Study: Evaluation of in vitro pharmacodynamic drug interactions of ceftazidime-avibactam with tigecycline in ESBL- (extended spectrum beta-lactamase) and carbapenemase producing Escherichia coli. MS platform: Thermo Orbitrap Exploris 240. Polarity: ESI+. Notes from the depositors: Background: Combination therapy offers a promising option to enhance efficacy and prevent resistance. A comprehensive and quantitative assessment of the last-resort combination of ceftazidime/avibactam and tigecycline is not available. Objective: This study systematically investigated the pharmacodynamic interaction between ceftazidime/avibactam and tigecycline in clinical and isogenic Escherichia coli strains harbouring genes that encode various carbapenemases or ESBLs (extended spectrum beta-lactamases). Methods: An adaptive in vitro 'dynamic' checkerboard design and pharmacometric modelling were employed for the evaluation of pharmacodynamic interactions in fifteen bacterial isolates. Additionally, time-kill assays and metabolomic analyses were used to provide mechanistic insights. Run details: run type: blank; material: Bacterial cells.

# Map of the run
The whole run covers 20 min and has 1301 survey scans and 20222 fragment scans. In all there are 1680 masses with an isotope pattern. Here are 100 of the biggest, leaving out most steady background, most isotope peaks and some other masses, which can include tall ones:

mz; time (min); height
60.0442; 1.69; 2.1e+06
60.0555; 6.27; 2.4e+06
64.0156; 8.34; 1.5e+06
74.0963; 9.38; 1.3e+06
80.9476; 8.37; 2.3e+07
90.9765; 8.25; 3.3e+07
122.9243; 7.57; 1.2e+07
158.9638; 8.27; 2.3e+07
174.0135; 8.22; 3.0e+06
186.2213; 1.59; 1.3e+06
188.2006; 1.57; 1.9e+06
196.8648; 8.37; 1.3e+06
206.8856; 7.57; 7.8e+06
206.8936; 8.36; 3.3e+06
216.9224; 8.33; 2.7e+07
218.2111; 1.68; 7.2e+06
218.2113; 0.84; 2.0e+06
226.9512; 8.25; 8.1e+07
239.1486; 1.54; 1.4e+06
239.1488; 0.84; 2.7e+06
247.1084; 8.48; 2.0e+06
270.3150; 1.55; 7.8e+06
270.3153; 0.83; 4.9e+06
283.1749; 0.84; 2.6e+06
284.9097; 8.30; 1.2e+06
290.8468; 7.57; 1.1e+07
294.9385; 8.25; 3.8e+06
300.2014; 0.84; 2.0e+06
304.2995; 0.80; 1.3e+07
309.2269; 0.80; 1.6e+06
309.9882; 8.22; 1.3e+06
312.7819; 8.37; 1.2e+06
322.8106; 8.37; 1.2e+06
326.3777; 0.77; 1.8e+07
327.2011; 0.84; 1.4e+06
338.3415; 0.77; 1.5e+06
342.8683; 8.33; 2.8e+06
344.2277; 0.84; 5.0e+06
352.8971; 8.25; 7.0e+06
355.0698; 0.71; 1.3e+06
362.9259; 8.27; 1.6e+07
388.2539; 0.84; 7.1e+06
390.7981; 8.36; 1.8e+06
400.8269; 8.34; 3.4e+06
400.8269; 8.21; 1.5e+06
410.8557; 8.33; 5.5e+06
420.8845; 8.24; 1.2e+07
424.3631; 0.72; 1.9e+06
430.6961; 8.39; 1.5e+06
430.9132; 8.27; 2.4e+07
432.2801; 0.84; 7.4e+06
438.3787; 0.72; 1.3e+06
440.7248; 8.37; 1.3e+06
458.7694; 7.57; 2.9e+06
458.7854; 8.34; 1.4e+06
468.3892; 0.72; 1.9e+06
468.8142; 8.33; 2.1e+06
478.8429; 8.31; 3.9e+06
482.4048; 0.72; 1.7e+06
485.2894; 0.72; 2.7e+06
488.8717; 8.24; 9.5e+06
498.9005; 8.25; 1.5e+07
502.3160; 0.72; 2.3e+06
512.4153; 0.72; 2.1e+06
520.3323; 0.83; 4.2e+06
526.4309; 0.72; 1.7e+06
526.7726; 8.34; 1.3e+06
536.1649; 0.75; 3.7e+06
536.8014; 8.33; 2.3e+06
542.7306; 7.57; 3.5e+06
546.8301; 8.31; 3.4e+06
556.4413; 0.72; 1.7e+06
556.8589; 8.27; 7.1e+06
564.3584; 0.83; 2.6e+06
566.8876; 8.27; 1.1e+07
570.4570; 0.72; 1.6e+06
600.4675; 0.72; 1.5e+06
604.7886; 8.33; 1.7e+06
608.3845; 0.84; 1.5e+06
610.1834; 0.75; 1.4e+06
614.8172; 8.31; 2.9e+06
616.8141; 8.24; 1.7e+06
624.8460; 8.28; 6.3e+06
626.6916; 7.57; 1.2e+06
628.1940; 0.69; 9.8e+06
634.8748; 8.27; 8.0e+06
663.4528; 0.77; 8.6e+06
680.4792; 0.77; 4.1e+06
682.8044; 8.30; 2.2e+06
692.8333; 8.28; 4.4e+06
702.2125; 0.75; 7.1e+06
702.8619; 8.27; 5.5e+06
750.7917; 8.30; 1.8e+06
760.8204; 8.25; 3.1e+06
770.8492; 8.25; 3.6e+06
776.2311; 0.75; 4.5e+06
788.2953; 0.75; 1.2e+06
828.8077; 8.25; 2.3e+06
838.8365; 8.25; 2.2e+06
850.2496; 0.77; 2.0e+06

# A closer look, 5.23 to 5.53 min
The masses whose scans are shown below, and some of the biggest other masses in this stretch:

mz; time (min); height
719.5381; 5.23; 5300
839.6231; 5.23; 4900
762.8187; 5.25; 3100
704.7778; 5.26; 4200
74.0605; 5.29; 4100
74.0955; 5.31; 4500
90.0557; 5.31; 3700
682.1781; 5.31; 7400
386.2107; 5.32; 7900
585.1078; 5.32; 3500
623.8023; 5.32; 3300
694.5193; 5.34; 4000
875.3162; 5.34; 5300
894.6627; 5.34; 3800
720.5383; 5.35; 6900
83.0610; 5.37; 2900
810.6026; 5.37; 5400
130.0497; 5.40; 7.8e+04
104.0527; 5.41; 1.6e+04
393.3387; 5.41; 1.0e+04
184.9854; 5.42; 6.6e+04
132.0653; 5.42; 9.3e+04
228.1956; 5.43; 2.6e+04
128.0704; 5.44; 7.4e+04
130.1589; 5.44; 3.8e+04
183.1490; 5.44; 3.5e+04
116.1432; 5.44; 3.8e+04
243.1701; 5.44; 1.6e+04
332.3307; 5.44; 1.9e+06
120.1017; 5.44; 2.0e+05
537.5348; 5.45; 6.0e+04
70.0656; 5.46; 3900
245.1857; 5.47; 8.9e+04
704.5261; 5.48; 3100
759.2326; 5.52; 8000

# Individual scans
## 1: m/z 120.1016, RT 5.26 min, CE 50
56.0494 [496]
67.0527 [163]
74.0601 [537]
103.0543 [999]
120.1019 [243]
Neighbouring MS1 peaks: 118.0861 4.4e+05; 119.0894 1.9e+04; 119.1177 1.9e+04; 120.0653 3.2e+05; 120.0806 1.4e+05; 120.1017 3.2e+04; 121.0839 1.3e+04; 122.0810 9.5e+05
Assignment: Composition C5H14NO2+; not identified further. The spectrum may be mixed.

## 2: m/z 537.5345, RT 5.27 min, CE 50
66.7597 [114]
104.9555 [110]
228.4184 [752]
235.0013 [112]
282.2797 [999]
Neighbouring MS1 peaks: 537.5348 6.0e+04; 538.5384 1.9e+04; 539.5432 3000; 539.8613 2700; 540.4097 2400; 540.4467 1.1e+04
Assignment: Composition C34H69N2O2+; not identified further. Some main peaks are unassigned, so the spectrum may be mixed.

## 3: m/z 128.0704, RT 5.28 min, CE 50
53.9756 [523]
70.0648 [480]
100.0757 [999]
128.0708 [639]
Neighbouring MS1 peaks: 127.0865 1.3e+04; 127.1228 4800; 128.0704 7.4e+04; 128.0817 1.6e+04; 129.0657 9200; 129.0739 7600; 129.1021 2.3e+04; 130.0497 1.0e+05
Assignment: Composition C6H10NO2+; not identified further.
Peak assignments: 70.0648 C4H8N+ (loss of C2H2O2) | 100.0757 C5H10NO+ (loss of CO) | 128.0708 C6H10NO2+ (precursor)
Ranked candidates for C6H9NO2 [M+H]+: 4-hydroxy-1,5-dimethyl-2H-pyrrol-3-one, CC1=C(O)C(=O)CN1C: 0.09 | 2,3,3a,4,5,6a-hexahydrofuro[3,2-b]pyrrol-6-one, O=C1CNC2CCOC12: 0.07 | 6-ethenylmorpholin-3-one, C=CC1CNC(=O)CO1: 0.05 | none of these: 0.79

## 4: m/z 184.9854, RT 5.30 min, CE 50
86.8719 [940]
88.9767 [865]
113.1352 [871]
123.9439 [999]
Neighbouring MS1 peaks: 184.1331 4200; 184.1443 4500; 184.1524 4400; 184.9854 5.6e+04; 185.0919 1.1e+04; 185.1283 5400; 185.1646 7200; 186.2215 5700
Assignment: Likely inorganic or metal-containing ion.

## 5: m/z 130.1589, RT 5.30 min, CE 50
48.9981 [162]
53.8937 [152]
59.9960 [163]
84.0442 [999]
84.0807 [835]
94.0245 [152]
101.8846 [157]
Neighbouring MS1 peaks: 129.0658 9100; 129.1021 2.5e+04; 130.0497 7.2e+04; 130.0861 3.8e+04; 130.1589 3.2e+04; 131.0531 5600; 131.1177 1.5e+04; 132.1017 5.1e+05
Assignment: Ion formula probably C8H20N+. Some main peaks are unassigned, so the spectrum may be mixed. The spectrum may be mixed.

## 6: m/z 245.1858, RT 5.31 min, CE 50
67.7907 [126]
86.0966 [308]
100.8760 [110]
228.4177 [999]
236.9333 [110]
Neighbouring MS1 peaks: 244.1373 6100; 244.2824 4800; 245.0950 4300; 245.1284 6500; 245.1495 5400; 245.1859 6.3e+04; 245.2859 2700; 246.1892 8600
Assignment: Ion formula probably C12H25N2O3+. Some main peaks are unassigned, so the spectrum may be mixed.

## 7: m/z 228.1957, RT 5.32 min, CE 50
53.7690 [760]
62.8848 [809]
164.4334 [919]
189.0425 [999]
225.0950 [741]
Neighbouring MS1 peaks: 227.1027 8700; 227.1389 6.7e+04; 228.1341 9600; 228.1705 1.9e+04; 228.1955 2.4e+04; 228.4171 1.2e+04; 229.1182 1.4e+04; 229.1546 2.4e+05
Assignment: Ion formula probably C13H26NO2+. A better scan would help confirm this. Some main peaks are unassigned, so the spectrum may be mixed. The spectrum may be mixed.

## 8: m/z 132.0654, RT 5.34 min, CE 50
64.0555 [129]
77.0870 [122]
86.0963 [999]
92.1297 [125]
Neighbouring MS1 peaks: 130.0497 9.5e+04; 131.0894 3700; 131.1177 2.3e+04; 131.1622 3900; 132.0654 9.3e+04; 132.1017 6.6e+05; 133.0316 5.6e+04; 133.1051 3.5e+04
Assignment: Composition C5H10NO3+; not identified further. A better scan would help confirm this. Some main peaks are unassigned, so the spectrum may be mixed. The spectrum may be mixed.

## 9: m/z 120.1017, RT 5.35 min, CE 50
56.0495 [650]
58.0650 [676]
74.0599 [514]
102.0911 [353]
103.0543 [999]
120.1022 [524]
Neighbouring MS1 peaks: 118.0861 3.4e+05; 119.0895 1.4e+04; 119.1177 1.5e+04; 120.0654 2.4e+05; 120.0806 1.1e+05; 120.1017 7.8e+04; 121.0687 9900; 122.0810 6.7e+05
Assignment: Likely formula C5H13NO2 ([M+H]+, ion C5H14NO2+). The spectrum may be mixed.
Peak assignments: 56.0495 C3H6N+ | 58.0650 C3H8N+ (loss of C2H6O2) | 74.0599 C3H8NO+ (loss of C2H6O) | 102.0911 C5H12NO+ (loss of H2O) | 120.1022 C5H14NO2+ (precursor)
Ranked candidates for C5H13NO2 [M+H]+: 3-(2-hydroxyethylamino)propan-1-ol, OCCCNCCO: 0.16 | none of these: 0.84

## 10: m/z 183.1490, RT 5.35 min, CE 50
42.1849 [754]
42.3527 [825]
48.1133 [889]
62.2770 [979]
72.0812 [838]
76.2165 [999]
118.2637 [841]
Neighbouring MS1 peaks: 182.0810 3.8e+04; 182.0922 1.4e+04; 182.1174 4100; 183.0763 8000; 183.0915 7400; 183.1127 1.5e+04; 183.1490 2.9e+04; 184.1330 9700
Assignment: Composition C10H19N2O+; not identified further. Possibly formed in the source. Some main peaks are unassigned, so the spectrum may be mixed. The spectrum may be mixed.

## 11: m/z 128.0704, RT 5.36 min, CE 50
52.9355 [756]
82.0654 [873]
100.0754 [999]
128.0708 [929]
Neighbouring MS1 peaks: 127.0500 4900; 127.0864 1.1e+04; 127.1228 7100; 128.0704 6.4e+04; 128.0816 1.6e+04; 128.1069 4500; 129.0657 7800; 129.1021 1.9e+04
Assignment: Composition C6H10NO2+; not identified further.
Peak assignments: 82.0654 C5H8N+ (loss of CH2O2) | 100.0754 C5H10NO+ (loss of CO) | 128.0708 C6H10NO2+ (precursor)

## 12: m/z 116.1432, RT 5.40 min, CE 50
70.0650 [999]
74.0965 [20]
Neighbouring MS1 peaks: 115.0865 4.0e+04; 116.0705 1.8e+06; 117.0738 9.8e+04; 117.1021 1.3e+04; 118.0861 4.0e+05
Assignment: Ion formula probably C7H18N+. Some main peaks are unassigned, so the spectrum may be mixed. The spectrum may be mixed.

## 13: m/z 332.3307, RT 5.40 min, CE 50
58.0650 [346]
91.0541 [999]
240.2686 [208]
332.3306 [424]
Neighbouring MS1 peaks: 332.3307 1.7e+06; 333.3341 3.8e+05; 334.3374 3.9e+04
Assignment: Composition C23H42N+; not identified further. Class: Benzene and substituted derivatives.
Peak assignments: 58.0650 C3H8N+ | 91.0541 C7H7+ | 240.2686 C16H34N+ (loss of C7H8) | 332.3306 C23H42N+ (precursor)

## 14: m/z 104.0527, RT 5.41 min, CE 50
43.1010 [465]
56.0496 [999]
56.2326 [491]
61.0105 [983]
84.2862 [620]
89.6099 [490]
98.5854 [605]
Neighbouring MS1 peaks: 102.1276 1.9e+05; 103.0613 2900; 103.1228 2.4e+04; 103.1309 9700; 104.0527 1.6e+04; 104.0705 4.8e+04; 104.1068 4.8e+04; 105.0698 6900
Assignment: Likely formula C4H9NS ([M+H]+, ion C4H10NS+). The spectrum may be mixed.

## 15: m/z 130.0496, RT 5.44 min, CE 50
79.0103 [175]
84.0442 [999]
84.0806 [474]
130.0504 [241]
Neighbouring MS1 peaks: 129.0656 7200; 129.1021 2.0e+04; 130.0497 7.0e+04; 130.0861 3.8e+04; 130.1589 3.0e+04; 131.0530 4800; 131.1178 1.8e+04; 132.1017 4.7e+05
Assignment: Composition C5H8NO3+; not identified further.
Peak assignments: 84.0442 C4H6NO+ (loss of CH2O2) | 130.0504 C5H8NO3+ (precursor)
Ranked candidates for C5H7NO3 [M+H]+: Pyroglutamic acid, O=C1CCC(C(=O)O)N1: 0.26 | none of these: 0.74

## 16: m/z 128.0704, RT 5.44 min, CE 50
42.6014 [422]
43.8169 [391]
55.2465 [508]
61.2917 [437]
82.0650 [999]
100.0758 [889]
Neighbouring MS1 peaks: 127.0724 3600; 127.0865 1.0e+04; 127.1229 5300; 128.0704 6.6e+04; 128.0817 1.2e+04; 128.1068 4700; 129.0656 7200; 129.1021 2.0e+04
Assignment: Likely formula C6H9NO2 ([M+H]+, ion C6H10NO2+). A better scan would help confirm this.
Peak assignments: 82.0650 C5H8N+ (loss of CH2O2) | 100.0758 C5H10NO+ (loss of CO)

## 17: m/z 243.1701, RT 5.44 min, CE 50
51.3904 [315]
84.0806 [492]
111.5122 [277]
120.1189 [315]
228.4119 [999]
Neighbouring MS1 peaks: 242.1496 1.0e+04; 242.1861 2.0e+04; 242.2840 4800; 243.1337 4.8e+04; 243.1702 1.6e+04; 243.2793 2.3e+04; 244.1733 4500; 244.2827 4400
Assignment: Composition C12H23N2O3+; not identified further. A better scan would help confirm this. Some main peaks are unassigned, so the spectrum may be mixed. The spectrum may be mixed.

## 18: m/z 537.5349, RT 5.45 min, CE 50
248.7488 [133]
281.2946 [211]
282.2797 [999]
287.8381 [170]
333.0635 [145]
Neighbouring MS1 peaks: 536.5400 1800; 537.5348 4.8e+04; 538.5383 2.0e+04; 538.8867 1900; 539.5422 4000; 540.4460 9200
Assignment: Composition C34H69N2O2+; not identified further.
Peak assignments: 281.2946 C18H37N2+ | 282.2797 C18H36NO+
Ranked candidates for C34H68N2O2 [M+H]+: N-[2-(hexadecanoylamino)ethyl]hexadecanamide, CCCCCCCCCCCCCCCC(=O)NCCNC(=O)CCCCCCCCCCCCCCC: 0.34 | 2-hexyl-N-[2-(2-hexyldecanoylamino)ethyl]decanamide, CCCCCCCCC(CCCCCC)C(=O)NCCNC(=O)C(CCCCCC)CCCCCCCC: 0.05 | none of these: 0.61

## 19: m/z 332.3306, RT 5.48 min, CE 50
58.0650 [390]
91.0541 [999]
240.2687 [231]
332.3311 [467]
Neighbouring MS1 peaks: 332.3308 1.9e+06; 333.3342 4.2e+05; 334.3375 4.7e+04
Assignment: Composition C23H42N+; not identified further.
Peak assignments: 58.0650 C3H8N+ | 91.0541 C7H7+ | 240.2687 C16H34N+ (loss of C7H8) | 332.3311 C23H42N+ (precursor)

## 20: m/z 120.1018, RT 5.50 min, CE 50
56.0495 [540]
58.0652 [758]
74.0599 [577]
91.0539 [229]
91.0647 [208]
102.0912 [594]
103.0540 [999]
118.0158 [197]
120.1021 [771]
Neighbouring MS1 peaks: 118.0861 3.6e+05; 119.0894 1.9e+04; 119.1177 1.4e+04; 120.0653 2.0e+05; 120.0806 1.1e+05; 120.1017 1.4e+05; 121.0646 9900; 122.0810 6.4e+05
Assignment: Likely formula C5H13NO2 ([M+H]+, ion C5H14NO2+). The spectrum may be mixed.
Peak assignments: 56.0495 C3H6N+ | 58.0652 C3H8N+ (loss of C2H6O2) | 74.0599 C3H8NO+ (loss of C2H6O) | 102.0912 C5H12NO+ (loss of H2O) | 120.1021 C5H14NO2+ (precursor)
Ranked candidates for C5H13NO2 [M+H]+: 3-(2-hydroxyethylamino)propan-1-ol, OCCCNCCO: 0.15 | none of these: 0.85

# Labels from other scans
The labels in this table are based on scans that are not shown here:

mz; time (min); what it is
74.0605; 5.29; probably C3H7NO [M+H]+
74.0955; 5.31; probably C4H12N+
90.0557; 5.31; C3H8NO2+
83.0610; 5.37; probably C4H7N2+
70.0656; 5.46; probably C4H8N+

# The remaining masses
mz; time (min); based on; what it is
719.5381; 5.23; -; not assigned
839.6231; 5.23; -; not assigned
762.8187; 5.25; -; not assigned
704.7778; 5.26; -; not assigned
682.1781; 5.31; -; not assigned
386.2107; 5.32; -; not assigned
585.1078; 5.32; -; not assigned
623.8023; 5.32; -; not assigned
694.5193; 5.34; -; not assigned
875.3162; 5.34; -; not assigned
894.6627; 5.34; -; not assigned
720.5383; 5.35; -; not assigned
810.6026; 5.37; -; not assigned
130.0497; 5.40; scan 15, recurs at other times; C5H8NO3+ (perhaps background, or a peak's tail)
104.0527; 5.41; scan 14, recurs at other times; probably C4H9NS [M+H]+ (the spectrum may be mixed) (perhaps background, or a peak's tail)
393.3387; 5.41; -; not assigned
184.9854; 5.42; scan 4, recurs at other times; probably an inorganic or metal-containing ion (perhaps background, or a peak's tail)
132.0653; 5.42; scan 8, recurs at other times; probably C5H10NO3+ (the spectrum may be mixed) (perhaps background, or a peak's tail)
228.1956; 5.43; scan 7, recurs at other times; tentatively C13H26NO2+ (the spectrum may be mixed) (perhaps background, or a peak's tail)
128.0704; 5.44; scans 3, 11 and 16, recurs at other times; probably C6H9NO2 [M+H]+ (perhaps background, or a peak's tail)
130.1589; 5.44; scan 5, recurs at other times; tentatively C8H20N+ (the spectrum may be mixed) (perhaps background, or a peak's tail)
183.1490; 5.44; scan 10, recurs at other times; probably C10H19N2O+ (the spectrum may be mixed) (perhaps background, or a peak's tail)
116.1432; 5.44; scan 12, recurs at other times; tentatively C7H18N+ (the spectrum may be mixed) (perhaps background, or a peak's tail)
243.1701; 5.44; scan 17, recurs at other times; probably C12H23N2O3+ (the spectrum may be mixed) (perhaps background, or a peak's tail)
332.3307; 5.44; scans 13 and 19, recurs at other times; C23H42N+ (perhaps background, or a peak's tail)
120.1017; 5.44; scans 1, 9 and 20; probably C5H13NO2 [M+H]+ (the spectrum may be mixed)
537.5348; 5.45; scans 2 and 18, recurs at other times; probably C34H69N2O2+ (the spectrum may be mixed) (perhaps background, or a peak's tail)
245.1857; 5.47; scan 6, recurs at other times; tentatively C12H25N2O3+ (the spectrum may be mixed) (perhaps background, or a peak's tail)
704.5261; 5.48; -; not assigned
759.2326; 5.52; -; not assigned